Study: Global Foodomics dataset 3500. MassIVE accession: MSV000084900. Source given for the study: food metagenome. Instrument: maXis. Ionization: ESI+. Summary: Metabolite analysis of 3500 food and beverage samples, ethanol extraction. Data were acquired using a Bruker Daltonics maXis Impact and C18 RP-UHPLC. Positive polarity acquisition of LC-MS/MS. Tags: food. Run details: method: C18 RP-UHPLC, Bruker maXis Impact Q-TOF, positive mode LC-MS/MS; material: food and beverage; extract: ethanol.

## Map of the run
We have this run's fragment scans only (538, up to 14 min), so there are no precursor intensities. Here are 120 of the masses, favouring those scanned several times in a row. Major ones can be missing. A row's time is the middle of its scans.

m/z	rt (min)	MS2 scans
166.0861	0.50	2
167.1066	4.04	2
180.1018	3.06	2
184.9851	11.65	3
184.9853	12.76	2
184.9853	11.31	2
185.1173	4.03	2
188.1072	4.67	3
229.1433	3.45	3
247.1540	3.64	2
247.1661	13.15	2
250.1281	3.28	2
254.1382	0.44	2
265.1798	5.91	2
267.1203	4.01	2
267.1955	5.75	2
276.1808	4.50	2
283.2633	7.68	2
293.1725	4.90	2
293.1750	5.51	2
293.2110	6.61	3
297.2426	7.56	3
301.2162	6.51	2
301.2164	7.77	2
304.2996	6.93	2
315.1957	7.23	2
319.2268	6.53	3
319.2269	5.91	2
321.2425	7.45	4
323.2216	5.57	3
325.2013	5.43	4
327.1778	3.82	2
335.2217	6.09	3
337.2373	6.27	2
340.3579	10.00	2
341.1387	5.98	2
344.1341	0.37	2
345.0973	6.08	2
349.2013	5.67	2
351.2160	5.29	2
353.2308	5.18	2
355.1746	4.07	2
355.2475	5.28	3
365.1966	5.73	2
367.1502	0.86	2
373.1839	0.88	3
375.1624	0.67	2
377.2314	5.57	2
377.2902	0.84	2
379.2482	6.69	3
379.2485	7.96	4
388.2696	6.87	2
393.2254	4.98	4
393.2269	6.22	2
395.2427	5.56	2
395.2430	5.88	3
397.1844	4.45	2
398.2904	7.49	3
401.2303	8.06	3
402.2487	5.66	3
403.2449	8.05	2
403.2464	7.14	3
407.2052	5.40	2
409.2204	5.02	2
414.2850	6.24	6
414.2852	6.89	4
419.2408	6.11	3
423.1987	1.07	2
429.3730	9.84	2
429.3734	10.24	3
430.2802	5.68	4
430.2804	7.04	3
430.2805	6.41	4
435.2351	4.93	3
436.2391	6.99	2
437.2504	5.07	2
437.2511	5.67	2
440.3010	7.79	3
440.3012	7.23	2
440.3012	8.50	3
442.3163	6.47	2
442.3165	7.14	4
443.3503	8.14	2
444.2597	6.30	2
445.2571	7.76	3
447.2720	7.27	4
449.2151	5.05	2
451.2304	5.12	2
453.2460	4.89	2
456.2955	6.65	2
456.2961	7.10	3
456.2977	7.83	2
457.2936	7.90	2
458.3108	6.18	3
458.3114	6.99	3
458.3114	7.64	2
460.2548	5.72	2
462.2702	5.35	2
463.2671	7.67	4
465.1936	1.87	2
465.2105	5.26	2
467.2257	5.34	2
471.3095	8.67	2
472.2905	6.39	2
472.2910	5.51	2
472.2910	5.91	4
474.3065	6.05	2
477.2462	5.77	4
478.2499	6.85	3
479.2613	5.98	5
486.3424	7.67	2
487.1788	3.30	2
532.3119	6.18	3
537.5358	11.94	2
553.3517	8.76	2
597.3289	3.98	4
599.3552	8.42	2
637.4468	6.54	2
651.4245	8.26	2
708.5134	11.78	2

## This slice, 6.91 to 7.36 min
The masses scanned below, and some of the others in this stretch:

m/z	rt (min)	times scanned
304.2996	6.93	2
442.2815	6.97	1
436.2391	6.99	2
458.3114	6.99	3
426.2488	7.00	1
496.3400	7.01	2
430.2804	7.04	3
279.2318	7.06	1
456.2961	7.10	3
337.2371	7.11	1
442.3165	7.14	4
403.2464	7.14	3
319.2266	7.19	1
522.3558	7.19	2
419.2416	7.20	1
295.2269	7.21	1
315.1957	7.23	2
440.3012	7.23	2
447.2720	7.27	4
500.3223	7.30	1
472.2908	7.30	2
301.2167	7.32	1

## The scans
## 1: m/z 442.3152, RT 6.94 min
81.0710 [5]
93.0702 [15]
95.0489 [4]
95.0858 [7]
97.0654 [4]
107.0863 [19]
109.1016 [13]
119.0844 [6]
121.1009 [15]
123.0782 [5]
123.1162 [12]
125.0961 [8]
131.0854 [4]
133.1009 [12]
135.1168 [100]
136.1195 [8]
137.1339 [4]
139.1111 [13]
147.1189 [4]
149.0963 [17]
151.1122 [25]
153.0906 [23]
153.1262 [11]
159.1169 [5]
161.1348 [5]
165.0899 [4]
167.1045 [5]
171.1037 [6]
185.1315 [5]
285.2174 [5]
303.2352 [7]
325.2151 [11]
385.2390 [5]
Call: Ion C24H44NO6+, likely [M+NH4]+ of C24H40O6; structure open. Confidence 0.80.
Peak formulas, by exact mass:
- 93.0702 C7H9+
- 95.0489 C6H7O+
- 95.0858 C7H11+
- 97.0654 C6H9O+
- 107.0863 C8H11+
- 109.1016 C8H13+
- 119.0844 C9H11+
- 125.0961 C8H13O+
- 131.0854 C10H11+
- 139.1111 C9H15O+
- 153.0906 C9H13O2+
- 159.1169 C12H15+
- 165.0899 C10H13O2+
- 185.1315 C14H17+
- 325.2151 C22H29O2+

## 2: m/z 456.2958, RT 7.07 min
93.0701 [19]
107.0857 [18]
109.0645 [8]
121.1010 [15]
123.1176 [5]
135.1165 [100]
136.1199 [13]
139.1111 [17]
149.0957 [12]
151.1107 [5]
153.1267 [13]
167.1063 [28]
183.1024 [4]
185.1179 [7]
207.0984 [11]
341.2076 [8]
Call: Ion C24H42NO7+, likely [M+NH4]+ of C24H38O7; structure open. Confidence 0.81.
Peak formulas, by exact mass:
- 93.0701 C7H9+
- 107.0857 C8H11+
- 109.0645 C7H9O+
- 139.1111 C9H15O+
- 167.1063 C10H15O2+
- 183.1024 C10H15O3+
- 185.1179 C10H17O3+

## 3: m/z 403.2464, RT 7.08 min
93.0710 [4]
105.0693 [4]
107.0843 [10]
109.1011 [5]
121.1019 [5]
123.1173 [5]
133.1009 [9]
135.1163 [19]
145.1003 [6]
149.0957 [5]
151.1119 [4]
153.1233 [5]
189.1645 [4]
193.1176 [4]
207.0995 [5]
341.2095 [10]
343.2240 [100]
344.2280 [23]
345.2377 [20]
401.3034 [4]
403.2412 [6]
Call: Ion C22H36NaO5+, likely [M+Na]+ of C22H36O5; structure open. Confidence 0.84. Likely class: Prenol lipids.
Peak formulas, by exact mass:
- 105.0693 C8H9+
- 109.1011 C8H13+
- 145.1003 C11H13+
- 189.1645 C14H21+
- 207.0995 C10H16NaO3+
- 343.2240 C20H32NaO3+ (C2H4O2 lost)
- 345.2377 C20H34NaO3+ (C2H2O2 lost)
- 403.2412 C22H36NaO5+ precursor

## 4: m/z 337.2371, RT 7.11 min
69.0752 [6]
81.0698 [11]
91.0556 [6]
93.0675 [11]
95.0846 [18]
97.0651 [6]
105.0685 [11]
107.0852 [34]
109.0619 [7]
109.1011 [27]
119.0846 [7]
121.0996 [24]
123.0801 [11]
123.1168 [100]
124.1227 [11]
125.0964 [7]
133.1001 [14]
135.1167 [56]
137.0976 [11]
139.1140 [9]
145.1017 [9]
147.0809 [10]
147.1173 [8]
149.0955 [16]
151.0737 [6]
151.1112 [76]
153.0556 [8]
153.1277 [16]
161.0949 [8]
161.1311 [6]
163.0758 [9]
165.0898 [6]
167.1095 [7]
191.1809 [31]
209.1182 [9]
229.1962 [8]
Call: Composition C20H33O4+; not identified further. Confidence 1.00.
Peak formulas, by exact mass:
- 81.0698 C6H9+
- 95.0846 C7H11+
- 97.0651 C6H9O+
- 107.0852 C8H11+
- 109.1011 C8H13+
- 119.0846 C9H11+
- 125.0964 C8H13O+
- 145.1017 C11H13+
- 147.0809 C10H11O+
- 147.1173 C11H15+
- 161.0949 C11H13O+
- 163.0758 C10H11O2+
- 165.0898 C10H13O2+
- 209.1182 C12H17O3+

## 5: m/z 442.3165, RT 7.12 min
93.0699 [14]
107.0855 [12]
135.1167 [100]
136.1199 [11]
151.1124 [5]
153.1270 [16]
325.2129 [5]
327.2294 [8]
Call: Ion C24H44NO6+, likely [M+NH4]+ of C24H40O6; structure open. Confidence 0.98. Likely class: Prenol lipids.
Peak formulas, by exact mass:
- 93.0699 C7H9+
- 107.0855 C8H11+
- 327.2294 C22H31O2+

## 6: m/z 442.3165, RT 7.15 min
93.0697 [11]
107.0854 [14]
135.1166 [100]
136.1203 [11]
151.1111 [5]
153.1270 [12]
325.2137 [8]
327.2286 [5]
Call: Ion C24H44NO6+, likely [M+NH4]+ of C24H40O6; structure open. Confidence 0.98. Likely class: Prenol lipids.
Peak formulas, by exact mass:
- 93.0697 C7H9+
- 107.0854 C8H11+

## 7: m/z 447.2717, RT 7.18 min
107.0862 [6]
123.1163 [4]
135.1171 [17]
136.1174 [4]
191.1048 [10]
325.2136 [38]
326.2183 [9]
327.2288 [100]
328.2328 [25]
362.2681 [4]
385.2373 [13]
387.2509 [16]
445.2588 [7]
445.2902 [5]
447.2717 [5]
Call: Ion C24H40NaO6+, likely [M+Na]+ of C24H40O6; structure open. Confidence 0.79. Likely class: Prenol lipids.
Peak formulas, by exact mass:
- 107.0862 C8H11+
- 191.1048 C10H16NaO2+
- 325.2136 C20H30NaO2+
- 327.2288 C20H32NaO2+
- 387.2509 C22H36NaO4+ (C2H4O2 lost)
- 447.2717 C24H40NaO6+ precursor

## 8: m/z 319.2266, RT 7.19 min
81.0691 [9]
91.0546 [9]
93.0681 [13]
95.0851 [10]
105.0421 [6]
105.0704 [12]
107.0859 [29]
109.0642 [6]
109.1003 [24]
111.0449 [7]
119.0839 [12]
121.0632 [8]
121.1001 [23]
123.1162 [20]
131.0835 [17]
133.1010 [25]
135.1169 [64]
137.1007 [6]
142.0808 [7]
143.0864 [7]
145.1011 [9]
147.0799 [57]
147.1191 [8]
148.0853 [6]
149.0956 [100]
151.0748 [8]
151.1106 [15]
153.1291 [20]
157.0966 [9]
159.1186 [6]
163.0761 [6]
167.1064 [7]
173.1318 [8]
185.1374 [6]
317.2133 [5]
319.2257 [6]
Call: Composition C20H31O3+; not identified further. Confidence 1.00.
Peak formulas, by exact mass:
- 81.0691 C6H9+
- 91.0546 C7H7+
- 95.0851 C7H11+
- 105.0704 C8H9+
- 107.0859 C8H11+
- 109.0642 C7H9O+
- 109.1003 C8H13+
- 145.1011 C11H13+
- 147.0799 C10H11O+
- 151.0748 C9H11O2+
- 163.0761 C10H11O2+
- 167.1064 C10H15O2+
- 173.1318 C13H17+
- 319.2257 C20H31O3+ precursor

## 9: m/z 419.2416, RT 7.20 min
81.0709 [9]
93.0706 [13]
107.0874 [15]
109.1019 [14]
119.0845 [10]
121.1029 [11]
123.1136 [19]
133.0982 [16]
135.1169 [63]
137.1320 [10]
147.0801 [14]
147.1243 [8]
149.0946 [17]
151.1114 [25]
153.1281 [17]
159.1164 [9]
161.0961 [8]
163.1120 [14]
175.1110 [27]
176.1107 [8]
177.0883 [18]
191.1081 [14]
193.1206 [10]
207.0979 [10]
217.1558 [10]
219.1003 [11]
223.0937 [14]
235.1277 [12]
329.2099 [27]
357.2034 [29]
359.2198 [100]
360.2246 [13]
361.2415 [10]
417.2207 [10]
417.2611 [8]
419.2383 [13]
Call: Losses from the precursor: C2H4O2 to 359.2198. Fragments with one fitting formula: 163.1120 C11H15O+, 159.1164 C12H15+, 147.1243 C5H15N4O+, 137.1320 C10H17+, 119.0845 C9H11+, 109.1019 C8H13+, 93.0706 C7H9+.

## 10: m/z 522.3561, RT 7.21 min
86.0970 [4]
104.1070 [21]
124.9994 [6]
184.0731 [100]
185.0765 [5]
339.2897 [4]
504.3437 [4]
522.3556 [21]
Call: Level 3: LPC 18:1 | C26H52NO7P | [M+H]+.
Peak formulas, by exact mass:
- 86.0970 C5H12N+
- 104.1070 C5H14NO+
- 124.9994 C2H6O4P+
- 184.0731 C5H15NO4P+
- 339.2897 C21H39O3+
- 504.3437 C26H51NO6P+ (H2O lost)
- 522.3556 C26H53NO7P+ precursor

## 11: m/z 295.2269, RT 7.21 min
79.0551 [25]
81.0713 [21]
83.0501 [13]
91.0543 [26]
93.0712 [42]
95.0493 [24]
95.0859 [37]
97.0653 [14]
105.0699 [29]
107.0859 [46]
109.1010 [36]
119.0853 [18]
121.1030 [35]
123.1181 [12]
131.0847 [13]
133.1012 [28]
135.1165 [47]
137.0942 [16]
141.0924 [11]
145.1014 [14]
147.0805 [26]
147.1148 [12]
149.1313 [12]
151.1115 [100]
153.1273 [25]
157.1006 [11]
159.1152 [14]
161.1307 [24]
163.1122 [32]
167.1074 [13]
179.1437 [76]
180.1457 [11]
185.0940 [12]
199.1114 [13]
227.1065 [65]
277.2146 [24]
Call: Ion C18H31O3+, likely [M+H]+ of C18H30O3; structure open. Confidence 0.80.
Peak formulas, by exact mass:
- 91.0543 C7H7+
- 95.0493 C6H7O+
- 95.0859 C7H11+
- 97.0653 C6H9O+
- 105.0699 C8H9+
- 107.0859 C8H11+
- 109.1010 C8H13+
- 119.0853 C9H11+
- 131.0847 C10H11+
- 145.1014 C11H13+
- 147.0805 C10H11O+
- 157.1006 C12H13+
- 163.1122 C11H15O+
- 167.1074 C10H15O2+
- 179.1437 C12H19O+
- 277.2146 C18H29O2+ (H2O lost)

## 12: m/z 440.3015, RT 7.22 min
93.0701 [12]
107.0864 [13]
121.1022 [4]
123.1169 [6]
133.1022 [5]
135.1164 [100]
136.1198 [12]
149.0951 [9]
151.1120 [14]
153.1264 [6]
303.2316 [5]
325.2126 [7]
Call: Ion C24H42NO6+, likely [M+NH4]+ of C24H38O6; structure open. Confidence 0.95.
Peak formulas, by exact mass:
- 93.0701 C7H9+
- 303.2316 C20H31O2+

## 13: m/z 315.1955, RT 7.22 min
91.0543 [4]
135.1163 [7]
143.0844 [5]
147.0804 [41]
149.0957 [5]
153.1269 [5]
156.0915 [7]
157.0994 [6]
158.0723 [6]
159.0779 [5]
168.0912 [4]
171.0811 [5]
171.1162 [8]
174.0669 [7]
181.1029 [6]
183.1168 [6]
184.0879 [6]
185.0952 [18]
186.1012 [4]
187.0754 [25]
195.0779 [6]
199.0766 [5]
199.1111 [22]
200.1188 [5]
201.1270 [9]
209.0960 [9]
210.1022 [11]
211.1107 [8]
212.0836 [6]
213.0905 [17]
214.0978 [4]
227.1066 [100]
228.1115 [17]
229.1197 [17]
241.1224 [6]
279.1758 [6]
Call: Composition C20H27O3+; not identified further. Confidence 1.00.
Peak formulas, by exact mass:
- 91.0543 C7H7+
- 143.0844 C11H11+
- 147.0804 C10H11O+
- 171.0811 C12H11O+
- 171.1162 C13H15+
- 183.1168 C14H15+
- 185.0952 C13H13O+
- 187.0754 C12H11O2+
- 199.1111 C14H15O+
- 201.1270 C14H17O+
- 211.1107 C15H15O+
- 213.0905 C14H13O2+
- 227.1066 C15H15O2+ (C5H12O lost)
- 241.1224 C16H17O2+ (C4H10O lost)

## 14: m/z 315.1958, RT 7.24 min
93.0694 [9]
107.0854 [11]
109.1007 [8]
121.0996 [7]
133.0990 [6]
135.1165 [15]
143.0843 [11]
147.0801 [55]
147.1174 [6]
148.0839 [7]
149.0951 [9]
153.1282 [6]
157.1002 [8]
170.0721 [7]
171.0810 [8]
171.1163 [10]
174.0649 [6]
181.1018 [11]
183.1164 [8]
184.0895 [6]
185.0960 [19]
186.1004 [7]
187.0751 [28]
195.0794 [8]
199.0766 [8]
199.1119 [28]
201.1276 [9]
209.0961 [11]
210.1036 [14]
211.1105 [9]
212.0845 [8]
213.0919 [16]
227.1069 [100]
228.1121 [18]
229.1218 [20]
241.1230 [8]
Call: Composition C20H27O3+; not identified further. Confidence 1.00.
Peak formulas, by exact mass:
- 93.0694 C7H9+
- 107.0854 C8H11+
- 109.1007 C8H13+
- 147.0801 C10H11O+
- 147.1174 C11H15+
- 157.1002 C12H13+
- 171.0810 C12H11O+
- 171.1163 C13H15+
- 181.1018 C14H13+
- 183.1164 C14H15+
- 185.0960 C13H13O+
- 187.0751 C12H11O2+
- 199.1119 C14H15O+
- 201.1276 C14H17O+
- 210.1036 C15H14O+•
- 211.1105 C15H15O+
- 213.0919 C14H13O2+
- 227.1069 C15H15O2+ (C5H12O lost)
- 229.1218 C15H17O2+ (C5H10O lost)
- 241.1230 C16H17O2+ (C4H10O lost)

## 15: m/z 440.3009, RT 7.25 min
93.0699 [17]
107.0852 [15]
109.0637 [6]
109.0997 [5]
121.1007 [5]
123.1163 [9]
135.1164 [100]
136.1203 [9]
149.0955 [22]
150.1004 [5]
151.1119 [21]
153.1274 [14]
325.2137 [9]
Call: Ion C24H42NO6+, likely [M+NH4]+ of C24H38O6; structure open. Confidence 0.95.
Peak formulas, by exact mass:
- 93.0699 C7H9+
- 107.0852 C8H11+
- 109.0637 C7H9O+

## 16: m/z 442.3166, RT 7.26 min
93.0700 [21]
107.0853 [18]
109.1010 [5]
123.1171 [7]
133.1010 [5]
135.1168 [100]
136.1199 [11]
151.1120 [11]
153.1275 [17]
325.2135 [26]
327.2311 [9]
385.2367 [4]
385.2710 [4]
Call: Ion C24H44NO6+, likely [M+NH4]+ of C24H40O6; structure open. Confidence 0.98. Likely class: Prenol lipids.
Peak formulas, by exact mass:
- 93.0700 C7H9+
- 107.0853 C8H11+
- 109.1010 C8H13+
- 327.2311 C22H31O2+

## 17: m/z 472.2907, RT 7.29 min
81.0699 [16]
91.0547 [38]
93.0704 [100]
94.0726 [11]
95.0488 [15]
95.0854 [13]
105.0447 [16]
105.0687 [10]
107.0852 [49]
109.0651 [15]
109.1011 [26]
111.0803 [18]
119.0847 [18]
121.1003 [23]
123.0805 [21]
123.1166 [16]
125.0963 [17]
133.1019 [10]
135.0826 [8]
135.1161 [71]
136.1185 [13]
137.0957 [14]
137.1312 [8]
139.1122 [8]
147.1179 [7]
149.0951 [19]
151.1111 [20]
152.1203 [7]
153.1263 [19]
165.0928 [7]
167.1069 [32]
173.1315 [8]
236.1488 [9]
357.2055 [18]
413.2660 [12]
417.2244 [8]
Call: Ion C24H42NO8+, likely [M+NH4]+ of C24H38O8; structure open. Confidence 0.82.
Peak formulas, by exact mass:
- 81.0699 C6H9+
- 91.0547 C7H7+
- 93.0704 C7H9+
- 95.0488 C6H7O+
- 95.0854 C7H11+
- 107.0852 C8H11+
- 109.0651 C7H9O+
- 109.1011 C8H13+
- 111.0803 C7H11O+
- 119.0847 C9H11+
- 125.0963 C8H13O+
- 137.0957 C9H13O+
- 139.1122 C9H15O+
- 167.1069 C10H15O2+
- 173.1315 C13H17+
- 236.1488 C10H22NO5+
- 357.2055 C22H29O4+

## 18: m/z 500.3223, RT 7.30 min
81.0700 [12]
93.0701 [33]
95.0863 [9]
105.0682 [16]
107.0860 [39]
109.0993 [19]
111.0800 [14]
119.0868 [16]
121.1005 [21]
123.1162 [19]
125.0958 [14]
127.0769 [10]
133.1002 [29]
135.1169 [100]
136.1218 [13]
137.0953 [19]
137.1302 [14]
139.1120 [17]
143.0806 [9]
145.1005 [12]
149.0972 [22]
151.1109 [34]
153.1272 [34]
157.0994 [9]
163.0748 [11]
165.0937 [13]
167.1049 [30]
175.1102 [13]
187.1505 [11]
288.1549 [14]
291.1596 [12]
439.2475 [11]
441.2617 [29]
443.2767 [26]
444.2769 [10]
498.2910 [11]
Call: Fragments with one fitting formula: 145.1005 C11H13+, 143.0806 C6H11N2O2+, 139.1120 C9H15O+, 107.0860 C8H11+, 95.0863 C7H11+, 93.0701 C7H9+, 81.0700 C6H9+.

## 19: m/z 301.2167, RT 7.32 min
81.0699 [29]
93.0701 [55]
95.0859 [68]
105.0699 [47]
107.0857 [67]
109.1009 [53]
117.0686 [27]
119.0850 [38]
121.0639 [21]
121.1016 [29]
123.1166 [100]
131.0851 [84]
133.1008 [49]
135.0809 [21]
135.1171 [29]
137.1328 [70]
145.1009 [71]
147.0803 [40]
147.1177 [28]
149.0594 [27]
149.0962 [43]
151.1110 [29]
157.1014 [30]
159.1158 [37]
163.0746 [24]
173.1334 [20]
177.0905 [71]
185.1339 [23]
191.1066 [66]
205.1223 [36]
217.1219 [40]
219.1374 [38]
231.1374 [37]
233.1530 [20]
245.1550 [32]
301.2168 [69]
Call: Composition C20H29O2+; not identified further. Confidence 1.00.
Peak formulas, by exact mass:
- 81.0699 C6H9+
- 93.0701 C7H9+
- 95.0859 C7H11+
- 105.0699 C8H9+
- 107.0857 C8H11+
- 109.1009 C8H13+
- 119.0850 C9H11+
- 121.0639 C8H9O+
- 131.0851 C10H11+
- 135.0809 C9H11O+
- 137.1328 C10H17+
- 145.1009 C11H13+
- 147.0803 C10H11O+
- 149.0594 C9H9O2+
- 157.1014 C12H13+
- 159.1158 C12H15+
- 163.0746 C10H11O2+
- 177.0905 C11H13O2+
- 191.1066 C12H15O2+
- 205.1223 C13H17O2+ (C7H12 lost)
- 217.1219 C14H17O2+ (C6H12 lost)
- 219.1374 C14H19O2+ (C6H10 lost)
- 231.1374 C15H19O2+ (C5H10 lost)
- 233.1530 C15H21O2+ (C5H8 lost)
- 301.2168 C20H29O2+ precursor

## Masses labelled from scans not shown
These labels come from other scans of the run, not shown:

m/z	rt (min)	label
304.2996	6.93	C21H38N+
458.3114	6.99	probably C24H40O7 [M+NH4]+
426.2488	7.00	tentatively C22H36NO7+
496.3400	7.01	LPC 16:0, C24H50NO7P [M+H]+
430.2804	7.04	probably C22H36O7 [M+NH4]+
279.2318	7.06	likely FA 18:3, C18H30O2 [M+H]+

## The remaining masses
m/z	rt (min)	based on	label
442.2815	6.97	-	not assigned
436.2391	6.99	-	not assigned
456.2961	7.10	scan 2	probably C24H38O7 [M+NH4]+
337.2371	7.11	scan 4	C20H33O4+
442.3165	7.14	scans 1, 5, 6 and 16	probably C24H40O6 [M+NH4]+
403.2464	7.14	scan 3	probably C22H36O5 [M+Na]+
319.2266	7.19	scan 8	C20H31O3+
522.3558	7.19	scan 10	LPC 18:1, C26H52NO7P [M+H]+
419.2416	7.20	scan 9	not assigned
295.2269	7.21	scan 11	probably C18H30O3 [M+H]+
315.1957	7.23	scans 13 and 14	C20H27O3+
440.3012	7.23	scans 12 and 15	probably C24H38O6 [M+NH4]+
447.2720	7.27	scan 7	probably C24H40O6 [M+Na]+
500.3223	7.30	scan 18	not assigned
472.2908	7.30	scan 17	probably C24H38O8 [M+NH4]+
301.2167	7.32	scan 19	C20H29O2+